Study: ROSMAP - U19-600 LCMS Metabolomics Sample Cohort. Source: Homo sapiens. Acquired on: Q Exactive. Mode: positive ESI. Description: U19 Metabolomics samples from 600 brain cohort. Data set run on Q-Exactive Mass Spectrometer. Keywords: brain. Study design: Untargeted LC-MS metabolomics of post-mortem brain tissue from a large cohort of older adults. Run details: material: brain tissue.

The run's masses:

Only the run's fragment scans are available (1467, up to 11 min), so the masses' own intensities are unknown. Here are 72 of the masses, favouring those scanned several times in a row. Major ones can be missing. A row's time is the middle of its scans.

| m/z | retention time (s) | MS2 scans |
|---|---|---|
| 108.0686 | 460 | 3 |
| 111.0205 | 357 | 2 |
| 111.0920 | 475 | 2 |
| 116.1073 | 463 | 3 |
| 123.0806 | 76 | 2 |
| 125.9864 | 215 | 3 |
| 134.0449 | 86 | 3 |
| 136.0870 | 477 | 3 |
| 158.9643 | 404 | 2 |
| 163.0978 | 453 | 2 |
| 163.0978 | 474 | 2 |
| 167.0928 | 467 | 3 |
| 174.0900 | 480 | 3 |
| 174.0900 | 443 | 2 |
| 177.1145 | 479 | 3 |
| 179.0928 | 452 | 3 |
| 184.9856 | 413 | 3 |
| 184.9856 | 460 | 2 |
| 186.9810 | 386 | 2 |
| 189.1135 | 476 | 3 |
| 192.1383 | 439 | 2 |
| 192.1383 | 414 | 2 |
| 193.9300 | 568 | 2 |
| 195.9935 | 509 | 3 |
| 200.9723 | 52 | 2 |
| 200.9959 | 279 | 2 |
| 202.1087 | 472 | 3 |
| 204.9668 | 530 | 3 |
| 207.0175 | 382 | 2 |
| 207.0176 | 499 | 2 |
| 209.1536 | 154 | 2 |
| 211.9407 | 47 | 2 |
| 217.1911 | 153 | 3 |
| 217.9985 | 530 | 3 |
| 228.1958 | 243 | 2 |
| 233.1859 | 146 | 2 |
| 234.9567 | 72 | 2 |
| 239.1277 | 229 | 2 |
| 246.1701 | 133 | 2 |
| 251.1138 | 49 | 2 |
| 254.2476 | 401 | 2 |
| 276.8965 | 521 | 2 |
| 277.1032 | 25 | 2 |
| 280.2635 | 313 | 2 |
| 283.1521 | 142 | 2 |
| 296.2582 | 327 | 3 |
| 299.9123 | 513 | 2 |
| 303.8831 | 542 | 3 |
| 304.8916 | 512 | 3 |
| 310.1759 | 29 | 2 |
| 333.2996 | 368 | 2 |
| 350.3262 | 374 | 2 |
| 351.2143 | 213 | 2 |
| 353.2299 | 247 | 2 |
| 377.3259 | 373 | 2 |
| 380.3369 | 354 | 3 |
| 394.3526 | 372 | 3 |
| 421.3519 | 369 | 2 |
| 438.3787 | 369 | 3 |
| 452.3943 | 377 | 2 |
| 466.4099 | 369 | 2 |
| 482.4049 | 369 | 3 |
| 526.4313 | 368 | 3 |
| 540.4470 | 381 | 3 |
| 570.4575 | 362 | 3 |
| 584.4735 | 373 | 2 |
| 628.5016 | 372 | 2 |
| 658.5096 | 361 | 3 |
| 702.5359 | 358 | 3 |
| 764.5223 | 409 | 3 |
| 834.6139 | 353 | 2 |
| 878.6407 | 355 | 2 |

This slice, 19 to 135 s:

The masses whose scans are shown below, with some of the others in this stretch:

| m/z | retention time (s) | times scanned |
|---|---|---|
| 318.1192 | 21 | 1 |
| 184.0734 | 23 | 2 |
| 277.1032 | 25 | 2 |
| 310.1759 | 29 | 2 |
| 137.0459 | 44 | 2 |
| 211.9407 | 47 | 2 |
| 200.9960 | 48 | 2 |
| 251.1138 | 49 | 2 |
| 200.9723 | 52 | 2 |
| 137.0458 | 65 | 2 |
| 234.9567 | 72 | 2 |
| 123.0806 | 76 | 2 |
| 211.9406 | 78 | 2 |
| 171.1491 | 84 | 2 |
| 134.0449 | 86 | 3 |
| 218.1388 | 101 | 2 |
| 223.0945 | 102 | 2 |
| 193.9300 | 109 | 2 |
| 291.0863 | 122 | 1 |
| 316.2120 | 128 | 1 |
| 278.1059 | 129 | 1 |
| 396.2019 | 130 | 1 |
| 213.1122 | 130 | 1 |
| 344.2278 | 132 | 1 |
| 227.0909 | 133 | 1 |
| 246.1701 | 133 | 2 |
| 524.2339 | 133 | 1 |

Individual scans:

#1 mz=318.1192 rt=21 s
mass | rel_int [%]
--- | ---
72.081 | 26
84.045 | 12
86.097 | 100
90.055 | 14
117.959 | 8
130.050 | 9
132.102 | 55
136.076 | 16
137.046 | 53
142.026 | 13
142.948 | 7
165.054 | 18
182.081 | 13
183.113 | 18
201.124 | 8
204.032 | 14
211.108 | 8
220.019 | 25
Low-mass fragments fit 137.046 C5H5N4O+, 136.076 C8H10NO+, 132.102 C6H14NO2+, 130.050 C5H8NO3+, 90.055 C3H8NO2+, 86.097 C5H12N+, 84.045 C4H6NO+. Often a marker: 136.076 (tyrosine immonium), 86.097 (leucine or isoleucine immonium); isomers are possible. Candidate ion formulas, none certain: C14H24NO3S2+, score 0.19; C14H16N5O4+, score 0.13.

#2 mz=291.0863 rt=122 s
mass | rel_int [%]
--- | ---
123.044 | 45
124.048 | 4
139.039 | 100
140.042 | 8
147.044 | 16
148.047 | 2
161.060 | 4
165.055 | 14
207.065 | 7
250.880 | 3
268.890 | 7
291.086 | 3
Neutral formula C15H14O6 ([M+H]+); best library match epicatechin, SMILES Oc1cc(O)c2c(c1)OC(c1ccc(O)c(O)c1)C(O)C2. Could also be 3`,4,4`,5,7-Pentahydroxyflavan (Oc1cc(O)c2c(c1)OC(c1ccc(O)c(O)c1)CC2O). Belongs to Flavonoids.
Peaks:
  291.086 = precursor
  207.065 = C11H11O4+ loss of C4H4O2
  165.055 = C9H9O3+ loss of C6H6O3
  161.060 = C10H9O2+ loss of C5H6O4
  147.044 = C9H7O2+ loss of C6H8O4
  139.039 = C7H7O3+ loss of C8H8O3
  123.044 = C7H7O2+ loss of C8H8O4

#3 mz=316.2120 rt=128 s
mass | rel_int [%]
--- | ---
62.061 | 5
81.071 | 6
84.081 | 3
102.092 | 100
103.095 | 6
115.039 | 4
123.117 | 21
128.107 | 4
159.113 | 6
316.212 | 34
C16H30NO5+; most likely C16H29NO5 as [M+H]+. No structure assigned. Likely class: Fatty Acyls.
Peaks:
  316.212 = precursor
  123.117 = C9H15+ loss of C7H15NO5
  115.039 = C5H7O3+
  102.092 = C5H12NO+
  81.071 = C6H9+
  62.061 = C2H8NO+
Ranked candidates for C16H29NO5 [M+H]+:
  COC(=O)CCC(=O)OCCN1C(C)(C)CC(O)CC1(C)C 0.11
  CC1(C)CC(OC(=O)CCCC(=O)O)CC(C)(C)N1CCO (in silico) 0.03
  COC(=O)CCC(=O)OC1CC(C)(C)N(CCO)C(C)(C)C1 (in silico) 0.03
  other 0.83

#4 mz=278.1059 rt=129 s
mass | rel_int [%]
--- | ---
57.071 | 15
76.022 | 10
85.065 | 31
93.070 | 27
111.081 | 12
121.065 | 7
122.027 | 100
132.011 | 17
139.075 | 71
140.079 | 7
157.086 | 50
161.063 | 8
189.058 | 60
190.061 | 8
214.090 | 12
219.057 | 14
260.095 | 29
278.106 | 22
C11H20NO5S+; most likely C11H19NO5S as [M+H]+. No structure assigned. Likely class: Carboxylic acids and derivatives.
Peaks:
  278.106 = precursor
  260.095 = C11H18NO4S+ loss of H2O
  214.090 = C10H16NO2S+ loss of CH2O2 + H2O
  189.058 = C8H13O3S+ loss of C3H7NO2
  161.063 = C7H13O2S+ loss of C4H7NO3
  157.086 = C8H13O3+ loss of C3H7NO2S
  139.075 = C8H11O2+ loss of C3H9NO3S
  132.011 = C4H6NO2S+ loss of C7H14O3
  122.027 = C3H8NO2S+ loss of C8H12O3
  121.065 = C8H9O+
  111.081 = C7H11O+ loss of C4H9NO4S
  93.070 = C7H9+ loss of C4H11NO5S
  85.065 = C5H9O+ loss of C6H11NO4S
  76.022 = C2H6NS+
  57.071 = C4H9+

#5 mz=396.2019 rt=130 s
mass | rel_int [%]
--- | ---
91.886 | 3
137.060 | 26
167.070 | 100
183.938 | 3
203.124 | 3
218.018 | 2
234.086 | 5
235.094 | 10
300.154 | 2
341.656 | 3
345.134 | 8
C20H30NO7+; most likely C20H26O7 as [M+NH4]+. No structure assigned.
Peaks:
  167.070 = C9H11O3+
  137.060 = C8H9O2+
Ranked candidates for C20H26O7 [M+NH4]+:
  4,7,9,9'-Tetrahydroxy-3,3'-dimethoxy-8-O-4'-neolignan, COc1cc(C(O)C(CO)Oc2ccc(CCCO)cc2OC)ccc1O 0.08
  CCOC(c1ccc(O)c(OC)c1)C(CO)c1cc(OC)c(O)c(OC)c1 0.03
  COc1cc(C(OC)C(CO)Oc2ccc(C(C)O)cc2OC)ccc1O (in silico) 0.03
  other 0.86

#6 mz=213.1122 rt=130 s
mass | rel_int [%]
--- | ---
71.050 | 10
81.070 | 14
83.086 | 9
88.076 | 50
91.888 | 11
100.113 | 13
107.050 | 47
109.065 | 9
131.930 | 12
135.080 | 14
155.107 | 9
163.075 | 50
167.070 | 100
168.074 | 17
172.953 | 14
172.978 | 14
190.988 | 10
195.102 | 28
C11H17O4+; most likely C11H16O4 as [M+H]+. No structure assigned. Likely class: Phenols.
Peaks:
  195.102 = C11H15O3+ loss of H2O
  167.070 = C9H11O3+ loss of C2H6O
  163.075 = C10H11O2+
  155.107 = C9H15O2+ loss of C2H2O2
  135.080 = C9H11O+ loss of C2H6O3
  109.065 = C7H9O+ loss of C4H8O3
  107.050 = C7H7O+ loss of C4H10O3
  83.086 = C6H11+ loss of C5H6O4
  81.070 = C6H9+ loss of C5H8O4
  71.050 = C4H7O+ loss of C7H10O3
Ranked candidates for C11H16O4 [M+H]+:
  4-(3-hydroxypropyl)-2,6-dimethoxyphenol, COc1cc(CCCO)cc(OC)c1O 0.15
  4-(3-hydroxypropyl)-2,5-dimethoxyphenol, COc1cc(CCCO)c(OC)cc1O 0.10
  other 0.75

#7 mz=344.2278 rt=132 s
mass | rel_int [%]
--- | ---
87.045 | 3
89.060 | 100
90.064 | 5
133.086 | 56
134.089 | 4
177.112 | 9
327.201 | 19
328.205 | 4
C14H30O8, seen as [M+NH4]+; assigned to heptaethylene glycol, OCCOCCOCCOCCOCCOCCOCCO. Likely class: Organooxygen compounds.
Peaks:
  327.201 = C14H31O8+ loss of NH3
  177.112 = C8H17O4+
  133.086 = C6H13O3+
  89.060 = C4H9O2+
Ranked candidates for C14H30O8 [M+NH4]+:
  heptaethylene glycol, OCCOCCOCCOCCOCCOCCOCCO 0.96
  other 0.04

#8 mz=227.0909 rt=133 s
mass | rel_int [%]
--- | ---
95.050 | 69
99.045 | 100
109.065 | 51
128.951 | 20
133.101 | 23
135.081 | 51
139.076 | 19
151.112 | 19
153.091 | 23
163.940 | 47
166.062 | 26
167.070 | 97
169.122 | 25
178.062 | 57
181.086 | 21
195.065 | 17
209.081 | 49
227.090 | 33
The ion is C11H15O5+.
Peaks:
  227.090 = precursor
  209.081 = C11H13O4+ loss of H2O
  195.065 = C10H11O4+ loss of CH4O
  181.086 = C10H13O3+ loss of CH2O2
  178.062 = C10H10O3+•
  167.070 = C9H11O3+ loss of C2H4O2
  166.062 = C9H10O3+•
  153.091 = C9H13O2+ loss of C2H2O3
  139.076 = C8H11O2+ loss of C3H4O3
  135.081 = C9H11O+ loss of C2H4O4
  109.065 = C7H9O+ loss of C4H6O4
  99.045 = C5H7O2+ loss of C6H8O3
  95.050 = C6H7O+ loss of C5H8O4

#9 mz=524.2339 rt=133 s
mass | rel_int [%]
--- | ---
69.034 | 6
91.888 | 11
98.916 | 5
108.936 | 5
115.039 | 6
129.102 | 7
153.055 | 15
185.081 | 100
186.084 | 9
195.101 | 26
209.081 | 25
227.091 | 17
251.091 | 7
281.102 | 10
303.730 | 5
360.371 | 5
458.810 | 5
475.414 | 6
C22H38NO13+; most likely C22H34O13 as [M+NH4]+. No structure assigned.
Peaks:
  281.102 = C14H17O6+
  251.091 = C13H15O5+
  227.091 = C11H15O5+
  209.081 = C11H13O4+
  195.101 = C11H15O3+
  185.081 = C9H13O4+
  153.055 = C8H9O3+
  115.039 = C5H7O3+
  69.034 = C4H5O+

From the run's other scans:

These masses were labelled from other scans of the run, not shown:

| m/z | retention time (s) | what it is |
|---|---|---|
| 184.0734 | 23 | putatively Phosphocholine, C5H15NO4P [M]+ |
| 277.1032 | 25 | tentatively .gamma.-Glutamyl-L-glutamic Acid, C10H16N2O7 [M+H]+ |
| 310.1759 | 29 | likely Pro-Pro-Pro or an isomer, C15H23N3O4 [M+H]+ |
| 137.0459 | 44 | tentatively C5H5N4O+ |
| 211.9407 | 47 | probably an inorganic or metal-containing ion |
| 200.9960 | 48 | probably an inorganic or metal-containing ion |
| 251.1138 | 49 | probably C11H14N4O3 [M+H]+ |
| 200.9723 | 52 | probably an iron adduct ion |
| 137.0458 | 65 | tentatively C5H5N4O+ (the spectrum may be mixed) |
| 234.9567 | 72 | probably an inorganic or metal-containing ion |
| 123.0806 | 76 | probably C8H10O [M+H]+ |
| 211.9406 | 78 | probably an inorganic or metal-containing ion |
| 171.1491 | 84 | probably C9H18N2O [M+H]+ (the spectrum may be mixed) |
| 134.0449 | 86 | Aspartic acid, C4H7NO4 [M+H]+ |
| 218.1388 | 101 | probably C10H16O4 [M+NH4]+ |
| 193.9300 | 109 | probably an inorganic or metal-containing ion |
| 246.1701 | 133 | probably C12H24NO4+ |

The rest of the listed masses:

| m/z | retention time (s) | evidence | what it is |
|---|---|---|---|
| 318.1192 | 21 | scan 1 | no label |
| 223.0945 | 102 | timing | probably [M+Na]+ of the molecule that gives 218.1388 (C10H16O4) |
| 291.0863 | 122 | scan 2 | putatively epicatechin or an isomer, C15H14O6 [M+H]+ |
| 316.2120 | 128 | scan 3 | probably C16H29NO5 [M+H]+ |
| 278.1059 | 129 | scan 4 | probably C11H19NO5S [M+H]+ |
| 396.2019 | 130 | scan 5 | probably C20H26O7 [M+NH4]+ |
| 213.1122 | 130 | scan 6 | probably C11H16O4 [M+H]+ |
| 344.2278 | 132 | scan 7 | heptaethylene glycol, C14H30O8 [M+NH4]+, usually a lab contaminant |
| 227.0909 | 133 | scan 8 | C11H15O5+ |
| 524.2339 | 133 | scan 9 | probably C22H34O13 [M+NH4]+ |

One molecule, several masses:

- At 101 s, 2 masses probably come from one molecule, C10H16O4: 218.1388 [M+NH4]+ and 223.0945 [M+Na]+.